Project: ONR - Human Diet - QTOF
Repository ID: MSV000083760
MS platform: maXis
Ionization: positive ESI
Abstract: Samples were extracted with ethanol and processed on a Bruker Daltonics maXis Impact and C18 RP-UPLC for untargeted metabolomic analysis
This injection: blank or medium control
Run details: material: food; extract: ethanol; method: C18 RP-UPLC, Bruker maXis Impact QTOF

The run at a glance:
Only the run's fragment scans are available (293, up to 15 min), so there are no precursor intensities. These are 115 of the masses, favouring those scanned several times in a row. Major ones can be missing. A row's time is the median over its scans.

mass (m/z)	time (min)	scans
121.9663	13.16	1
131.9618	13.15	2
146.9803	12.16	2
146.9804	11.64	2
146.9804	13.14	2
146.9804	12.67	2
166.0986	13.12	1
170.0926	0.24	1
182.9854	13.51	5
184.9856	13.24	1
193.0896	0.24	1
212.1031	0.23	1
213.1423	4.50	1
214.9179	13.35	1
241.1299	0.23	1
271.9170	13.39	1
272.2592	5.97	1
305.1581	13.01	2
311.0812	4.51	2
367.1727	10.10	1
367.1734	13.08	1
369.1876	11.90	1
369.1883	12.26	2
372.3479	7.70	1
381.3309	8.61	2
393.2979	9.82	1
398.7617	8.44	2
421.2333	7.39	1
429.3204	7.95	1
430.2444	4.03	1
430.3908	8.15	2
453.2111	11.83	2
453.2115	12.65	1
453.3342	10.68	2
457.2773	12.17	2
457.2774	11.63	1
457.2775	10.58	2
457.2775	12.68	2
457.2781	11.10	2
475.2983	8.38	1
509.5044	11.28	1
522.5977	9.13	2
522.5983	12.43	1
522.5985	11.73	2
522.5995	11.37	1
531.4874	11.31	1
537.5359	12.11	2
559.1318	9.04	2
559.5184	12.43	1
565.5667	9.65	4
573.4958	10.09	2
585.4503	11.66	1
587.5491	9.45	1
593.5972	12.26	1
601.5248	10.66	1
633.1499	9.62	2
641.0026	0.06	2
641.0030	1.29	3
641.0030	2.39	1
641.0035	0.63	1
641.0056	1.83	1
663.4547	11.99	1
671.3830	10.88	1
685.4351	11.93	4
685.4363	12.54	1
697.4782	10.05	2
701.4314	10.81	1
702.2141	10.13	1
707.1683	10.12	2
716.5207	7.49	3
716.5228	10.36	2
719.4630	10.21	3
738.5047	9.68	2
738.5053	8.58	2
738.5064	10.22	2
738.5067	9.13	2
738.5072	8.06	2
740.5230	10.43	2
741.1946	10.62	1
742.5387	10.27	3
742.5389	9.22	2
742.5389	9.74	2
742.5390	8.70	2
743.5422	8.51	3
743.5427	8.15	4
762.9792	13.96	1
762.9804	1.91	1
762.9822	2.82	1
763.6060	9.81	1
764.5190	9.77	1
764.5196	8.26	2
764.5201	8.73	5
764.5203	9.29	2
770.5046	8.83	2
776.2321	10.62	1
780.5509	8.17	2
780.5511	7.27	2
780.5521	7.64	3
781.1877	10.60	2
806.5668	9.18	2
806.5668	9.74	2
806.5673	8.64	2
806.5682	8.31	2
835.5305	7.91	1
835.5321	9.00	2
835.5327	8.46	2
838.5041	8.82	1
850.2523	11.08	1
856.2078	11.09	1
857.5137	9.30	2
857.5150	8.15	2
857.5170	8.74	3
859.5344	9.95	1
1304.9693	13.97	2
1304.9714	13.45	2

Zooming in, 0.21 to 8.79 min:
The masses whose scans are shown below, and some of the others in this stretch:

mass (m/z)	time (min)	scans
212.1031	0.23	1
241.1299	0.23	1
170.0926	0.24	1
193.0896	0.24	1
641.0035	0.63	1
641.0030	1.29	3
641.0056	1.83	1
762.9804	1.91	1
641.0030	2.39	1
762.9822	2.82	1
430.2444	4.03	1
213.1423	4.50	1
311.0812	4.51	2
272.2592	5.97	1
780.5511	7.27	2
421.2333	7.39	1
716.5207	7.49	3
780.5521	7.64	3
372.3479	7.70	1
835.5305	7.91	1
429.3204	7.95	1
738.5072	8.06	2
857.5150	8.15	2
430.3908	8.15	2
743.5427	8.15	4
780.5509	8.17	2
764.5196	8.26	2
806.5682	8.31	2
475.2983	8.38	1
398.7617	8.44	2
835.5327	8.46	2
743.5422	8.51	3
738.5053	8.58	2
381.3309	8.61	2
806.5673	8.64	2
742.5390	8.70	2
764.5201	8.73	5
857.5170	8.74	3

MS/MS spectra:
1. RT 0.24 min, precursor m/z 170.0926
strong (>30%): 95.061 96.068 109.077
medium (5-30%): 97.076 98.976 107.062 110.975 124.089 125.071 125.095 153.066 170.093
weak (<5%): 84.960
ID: The ion is C7H12N3O2+. Possibly formed in the source. (p = 1.00).
Assigned peaks:
  170.093 precursor
  153.066 C7H9N2O2+
  125.071 C6H9N2O+
  109.077 C6H9N2+
  97.076 C5H9N2+
  95.061 C5H7N2+

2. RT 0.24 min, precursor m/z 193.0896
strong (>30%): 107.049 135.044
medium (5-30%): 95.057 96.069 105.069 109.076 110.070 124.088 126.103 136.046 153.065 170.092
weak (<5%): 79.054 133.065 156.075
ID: Unknown.

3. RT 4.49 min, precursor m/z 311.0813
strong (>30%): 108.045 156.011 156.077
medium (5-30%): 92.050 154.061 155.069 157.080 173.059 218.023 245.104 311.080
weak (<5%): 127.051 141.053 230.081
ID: [M+H]+ of C12H14N4O4S, probably Sulfadimethoxine, COc1cc(NS(=O)(=O)c2ccc(N)cc2)nc(OC)n1. (p = 0.79). Likely class: Benzene and substituted derivatives.
Chance of each structure for C12H14N4O4S [M+H]+:
  Sulfadimethoxine, COc1cc(NS(=O)(=O)c2ccc(N)cc2)nc(OC)n1, p=0.79
  sulphamoprine, COc1cc(OC)nc(NS(=O)(=O)c2ccc(N)cc2)n1, p=0.09
  Sulfadoxine, COc1ncnc(NS(=O)(=O)c2ccc(N)cc2)c1OC, p=0.05
  something else, p=0.07
Assigned peaks:
  311.080 precursor
  245.104 C12H13N4O2+
  218.023 C6H8N3O4S+ (*S(=O)(=O)Nc1cc(OC)nc(OC)n1)
  156.077 C6H10N3O2+ (*Nc1cc(OC)nc(OC)n1)
  156.011 C6H6NO2S+ (*S(=O)(=O)c1ccc(N)cc1)
  154.061 C6H8N3O2+ (*Nc1cc(OC)nc(OC)n1)
  108.045 C6H6NO+
  92.050 C6H6N+ (*c1ccc(N)cc1)

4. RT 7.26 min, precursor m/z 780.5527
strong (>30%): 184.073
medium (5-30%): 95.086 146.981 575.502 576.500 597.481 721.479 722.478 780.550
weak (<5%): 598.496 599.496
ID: Ion formula probably C42H80NNaO8P+. (p = 0.62).
Assigned peaks:
  780.550 precursor
  721.479 C39H71NaO8P+
  576.500 C36H66NO4+
  146.981 C2H5NaO4P+
  95.086 C7H11+

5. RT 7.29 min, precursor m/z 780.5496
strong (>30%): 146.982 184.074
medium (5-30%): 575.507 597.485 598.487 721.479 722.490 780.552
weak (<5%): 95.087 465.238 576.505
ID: Ion formula probably C42H80NNaO8P+. (p = 0.62).
Assigned peaks:
  780.552 precursor
  721.479 C39H71NaO8P+
  146.982 C2H5NaO4P+

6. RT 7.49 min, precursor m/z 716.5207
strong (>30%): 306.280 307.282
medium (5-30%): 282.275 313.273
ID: [M+H]+ of C39H74NO8P; a weak lead is LNAPE 16:0/N-18:2, CCCCCC=CCC=CCCCCCCCC(=O)NCCOP(=O)(O)OCC(O)COC(=O)CCCCCCCCCCCCCCC or something close to it. (p = 0.69).
Assigned peaks:
  313.273 C19H37O3+
  306.280 C20H36NO+

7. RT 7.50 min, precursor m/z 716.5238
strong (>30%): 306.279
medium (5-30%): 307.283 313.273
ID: [M+H]+ of C39H74NO8P; a weak lead is LNAPE 16:0/N-18:2, CCCCCC=CCC=CCCCCCCCC(=O)NCCOP(=O)(O)OCC(O)COC(=O)CCCCCCCCCCCCCCC or something close to it. (p = 0.69).
Assigned peaks:
  313.273 C19H37O3+
  306.279 C20H36NO+

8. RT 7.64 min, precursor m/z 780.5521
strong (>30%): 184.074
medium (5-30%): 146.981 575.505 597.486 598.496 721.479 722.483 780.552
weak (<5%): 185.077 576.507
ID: Ion formula probably C42H80NNaO8P+. (p = 0.62).
Assigned peaks:
  780.552 precursor
  721.479 C39H71NaO8P+
  575.505 C37H67O4+
  146.981 C2H5NaO4P+

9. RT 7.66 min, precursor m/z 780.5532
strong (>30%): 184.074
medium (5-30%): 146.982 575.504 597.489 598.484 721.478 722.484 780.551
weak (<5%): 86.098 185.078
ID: Ion formula probably C42H80NNaO8P+. (p = 0.62).
Assigned peaks:
  780.551 precursor
  721.478 C39H71NaO8P+
  597.489 C39H65O4+
  575.504 C37H67O4+
  146.982 C2H5NaO4P+

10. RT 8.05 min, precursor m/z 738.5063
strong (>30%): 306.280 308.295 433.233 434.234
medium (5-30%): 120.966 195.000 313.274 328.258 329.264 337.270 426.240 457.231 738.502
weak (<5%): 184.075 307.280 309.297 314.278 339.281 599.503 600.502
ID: [M+Na]+ of C39H74NO8P; probably LNAPE 16:0/N-18:2, CCCCCC=CCC=CCCCCCCCC(=O)NCCOP(=O)(O)OCC(O)COC(=O)CCCCCCCCCCCCCCC or a near isomer. (p = 0.79). Likely class: Glycerophospholipids.
Assigned peaks:
  738.502 precursor
  599.503 C37H68NaO4+
  457.231 C21H39NaO7P+
  433.233 C19H39NaO7P+
  426.240 C22H37NO5P+
  337.270 C19H38NaO3+
  313.274 C19H37O3+
  308.295 C20H38NO+
  306.280 C20H36NO+

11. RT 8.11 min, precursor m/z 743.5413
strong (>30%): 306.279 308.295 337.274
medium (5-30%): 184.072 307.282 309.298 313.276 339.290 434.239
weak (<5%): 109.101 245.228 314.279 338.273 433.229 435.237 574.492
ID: Ion formula probably C41H77NO8P+. The selected precursor is its M+1 isotope peak. (p = 0.84)

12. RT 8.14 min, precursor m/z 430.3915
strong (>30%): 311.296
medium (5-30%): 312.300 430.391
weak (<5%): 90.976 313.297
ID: [M]+ of C25H52NO4; a weak lead is bis(2-hydroxyethyl)-methyl-(2-octadecanoyloxyethyl)azanium, CCCCCCCCCCCCCCCCCC(=O)OCC[N+](C)(CCO)CCO or something close to it. (p = 0.62).
Assigned peaks:
  430.391 precursor
  311.296 C20H39O2+

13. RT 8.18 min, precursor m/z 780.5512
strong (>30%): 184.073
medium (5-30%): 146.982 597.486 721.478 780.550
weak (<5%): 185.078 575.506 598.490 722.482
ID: Ion formula probably C42H80NNaO8P+. (p = 0.62).
Assigned peaks:
  780.550 precursor
  721.478 C39H71NaO8P+
  146.982 C2H5NaO4P+

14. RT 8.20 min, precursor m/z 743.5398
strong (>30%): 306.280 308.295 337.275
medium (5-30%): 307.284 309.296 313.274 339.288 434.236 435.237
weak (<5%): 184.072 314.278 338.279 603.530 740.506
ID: Ion formula probably C41H77NO8P+. The selected precursor is its M+1 isotope peak. (p = 0.74)

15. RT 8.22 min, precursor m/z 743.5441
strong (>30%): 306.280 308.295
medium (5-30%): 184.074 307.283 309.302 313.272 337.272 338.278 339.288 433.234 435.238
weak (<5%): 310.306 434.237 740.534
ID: Ion formula probably C41H77NO8P+. The selected precursor is its M+1 isotope peak. (p = 0.67)

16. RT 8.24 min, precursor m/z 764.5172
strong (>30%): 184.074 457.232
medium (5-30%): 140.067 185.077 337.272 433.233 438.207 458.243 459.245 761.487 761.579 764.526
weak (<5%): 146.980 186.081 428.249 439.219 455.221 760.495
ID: Ion formula probably C41H76NNaO8P+. This ion alone may not settle the call. (p = 0.75).
Assigned peaks:
  764.526 precursor
  458.243 C23H39O7P+•
  457.232 C21H39NaO7P+
  455.221 C23H36O7P+
  433.233 C19H39NaO7P+
  337.272 C19H38NaO3+

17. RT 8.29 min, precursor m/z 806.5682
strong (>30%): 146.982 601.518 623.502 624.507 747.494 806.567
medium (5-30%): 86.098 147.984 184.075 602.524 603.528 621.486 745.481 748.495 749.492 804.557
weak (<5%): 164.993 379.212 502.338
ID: Ion formula probably C44H82NNaO8P+. (p = 0.74). Likely class: Glycerophospholipids.
Assigned peaks:
  806.567 precursor
  747.494 C41H73NaO8P+
  624.507 C35H72NNaO4P+
  146.982 C2H5NaO4P+

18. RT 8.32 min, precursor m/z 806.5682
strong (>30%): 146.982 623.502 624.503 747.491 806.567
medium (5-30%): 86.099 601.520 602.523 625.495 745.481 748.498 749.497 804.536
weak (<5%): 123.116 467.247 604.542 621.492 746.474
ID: Ion formula probably C44H82NNaO8P+. (p = 0.74).
Assigned peaks:
  806.567 precursor
  747.491 C41H73NaO8P+
  601.520 C39H69O4+
  146.982 C2H5NaO4P+

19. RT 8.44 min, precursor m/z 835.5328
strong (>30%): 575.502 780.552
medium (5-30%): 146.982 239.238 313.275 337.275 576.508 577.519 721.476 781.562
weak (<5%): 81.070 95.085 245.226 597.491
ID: Tentatively the lipid PI 34:2 (C43H79O13P, [M+H]+). (p = 0.60).
Assigned peaks:
  577.519 C37H69O4+
  575.502 C37H67O4+
  313.275 C19H37O3+
  245.226 C18H29+
  239.238 C16H31O+
  81.070 C6H9+

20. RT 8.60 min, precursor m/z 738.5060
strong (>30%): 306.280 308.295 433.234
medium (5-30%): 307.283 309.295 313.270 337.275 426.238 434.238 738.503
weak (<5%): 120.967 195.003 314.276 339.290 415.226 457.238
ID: [M+Na]+ of C39H74NO8P; probably LNAPE 16:0/N-18:2, CCCCCC=CCC=CCCCCCCCC(=O)NCCOP(=O)(O)OCC(O)COC(=O)CCCCCCCCCCCCCCC or a near isomer. (p = 0.79). Likely class: Glycerophospholipids.
Assigned peaks:
  738.503 precursor
  426.238 C20H38NNaO5P+
  415.226 C21H36O6P+
  337.275 C21H37O3+
  308.295 C20H38NO+
  306.280 C20H36NO+
  195.003 C3H9NaO6P+

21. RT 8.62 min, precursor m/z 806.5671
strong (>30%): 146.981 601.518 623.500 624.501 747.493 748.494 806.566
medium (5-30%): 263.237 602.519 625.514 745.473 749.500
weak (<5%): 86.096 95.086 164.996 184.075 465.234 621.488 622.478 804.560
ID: Ion formula probably C44H82NNaO8P+. (p = 0.74).
Assigned peaks:
  747.493 C41H73NaO8P+
  621.488 C41H65O4+
  263.237 C18H31O+
  146.981 C2H5NaO4P+
  86.096 C5H12N+

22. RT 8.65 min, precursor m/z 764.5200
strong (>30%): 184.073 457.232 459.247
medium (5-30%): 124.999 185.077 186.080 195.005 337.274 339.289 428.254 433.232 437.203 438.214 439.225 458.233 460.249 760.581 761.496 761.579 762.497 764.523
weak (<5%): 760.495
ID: Ion formula probably C41H76NNaO8P+. (p = 0.88). Likely class: Glycerophospholipids. This ion alone may not settle the call.
Assigned peaks:
  764.523 precursor
  459.247 C21H41NaO7P+
  457.232 C21H39NaO7P+
  439.225 C23H36O6P+
  433.232 C19H39NaO7P+
  428.254 C20H40NNaO5P+
  339.289 C21H39O3+
  337.274 C21H37O3+

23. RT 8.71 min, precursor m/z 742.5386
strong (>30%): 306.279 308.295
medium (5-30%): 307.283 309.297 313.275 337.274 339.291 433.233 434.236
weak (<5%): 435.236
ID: Ion formula probably C41H77NO8P+. (p = 0.68). Likely class: Glycerophospholipids.
Assigned peaks:
  337.274 C21H37O3+
  313.275 C19H37O3+
  308.295 C20H38NO+
  306.279 C20H36NO+

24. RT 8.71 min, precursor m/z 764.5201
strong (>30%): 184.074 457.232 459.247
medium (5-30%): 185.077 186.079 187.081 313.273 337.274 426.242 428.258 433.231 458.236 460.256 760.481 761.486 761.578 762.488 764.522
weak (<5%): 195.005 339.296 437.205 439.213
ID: The ion is C41H76NNaO8P+. This scan alone may not settle the call. (p = 0.91).
Assigned peaks:
  764.522 precursor
  459.247 C21H41NaO7P+
  457.232 C21H39NaO7P+
  433.231 C19H39NaO7P+
  426.242 C22H37NO5P+
  337.274 C21H37O3+
  313.273 C19H37O3+

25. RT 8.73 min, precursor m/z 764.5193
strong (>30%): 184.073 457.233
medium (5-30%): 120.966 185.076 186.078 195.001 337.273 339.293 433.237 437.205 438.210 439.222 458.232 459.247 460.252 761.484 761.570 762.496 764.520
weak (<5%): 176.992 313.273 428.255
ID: Ion formula probably C41H76NNaO8P+. This scan alone may not settle the call. (p = 0.77).
Assigned peaks:
  764.520 precursor
  459.247 C21H41NaO7P+
  458.232 C22H37NO7P+
  457.233 C21H39NaO7P+
  439.222 C21H37NaO6P+
  437.205 C21H35NaO6P+
  337.273 C21H37O3+
  313.273 C19H37O3+

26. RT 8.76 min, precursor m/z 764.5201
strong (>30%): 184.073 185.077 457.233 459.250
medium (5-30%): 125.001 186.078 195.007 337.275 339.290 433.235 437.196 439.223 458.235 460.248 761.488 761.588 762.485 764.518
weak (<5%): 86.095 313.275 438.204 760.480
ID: Ion formula probably C41H76NNaO8P+. This scan alone may not settle the call. (p = 0.85).
Assigned peaks:
  764.518 precursor
  457.233 C21H39NaO7P+
  433.235 C21H38O7P+
  339.290 C21H39O3+
  337.275 C21H37O3+
  313.275 C19H37O3+

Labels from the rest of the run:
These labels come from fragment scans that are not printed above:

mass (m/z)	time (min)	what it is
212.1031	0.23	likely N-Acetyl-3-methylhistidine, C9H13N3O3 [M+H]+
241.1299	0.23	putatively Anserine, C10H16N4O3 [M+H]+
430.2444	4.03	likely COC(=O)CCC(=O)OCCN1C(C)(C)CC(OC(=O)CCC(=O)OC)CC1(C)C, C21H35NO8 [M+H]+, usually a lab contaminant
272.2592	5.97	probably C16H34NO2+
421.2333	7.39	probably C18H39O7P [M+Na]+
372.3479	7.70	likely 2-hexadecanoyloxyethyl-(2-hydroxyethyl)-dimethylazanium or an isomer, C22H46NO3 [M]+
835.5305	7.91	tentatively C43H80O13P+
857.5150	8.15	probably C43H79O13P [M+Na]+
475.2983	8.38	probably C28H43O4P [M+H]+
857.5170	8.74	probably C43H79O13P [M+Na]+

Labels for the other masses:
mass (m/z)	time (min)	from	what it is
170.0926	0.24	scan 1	C7H12N3O2+
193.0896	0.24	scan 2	unknown
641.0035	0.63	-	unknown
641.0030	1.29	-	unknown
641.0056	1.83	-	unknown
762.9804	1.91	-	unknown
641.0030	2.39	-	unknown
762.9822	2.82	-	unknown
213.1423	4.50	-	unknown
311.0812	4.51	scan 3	likely Sulfadimethoxine, C12H14N4O4S [M+H]+, often an added standard
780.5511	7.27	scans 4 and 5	tentatively C42H80NNaO8P+
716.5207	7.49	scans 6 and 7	tentatively LNAPE 16:0/N-18:2 or an isomer, C39H74NO8P [M+H]+
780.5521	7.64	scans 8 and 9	tentatively C42H80NNaO8P+
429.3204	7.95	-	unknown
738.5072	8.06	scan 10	likely LNAPE 16:0/N-18:2 or an isomer, C39H74NO8P [M+Na]+
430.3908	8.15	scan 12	tentatively bis(2-hydroxyethyl)-methyl-(2-octadecanoyloxyethyl)azanium or an isomer, C25H52NO4 [M]+, usually a lab contaminant
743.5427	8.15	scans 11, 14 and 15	perhaps an isotope peak of C41H77NO8P+
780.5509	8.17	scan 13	tentatively C42H80NNaO8P+
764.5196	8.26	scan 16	tentatively C41H76NNaO8P+
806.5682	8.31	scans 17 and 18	tentatively C44H82NNaO8P+
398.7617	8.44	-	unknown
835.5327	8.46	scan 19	tentatively PI 34:2, C43H79O13P [M+H]+
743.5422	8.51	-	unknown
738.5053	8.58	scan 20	likely LNAPE 16:0/N-18:2 or an isomer, C39H74NO8P [M+Na]+
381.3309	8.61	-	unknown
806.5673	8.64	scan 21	tentatively C44H82NNaO8P+
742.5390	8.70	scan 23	tentatively C41H77NO8P+
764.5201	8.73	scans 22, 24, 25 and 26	tentatively C41H76NNaO8P+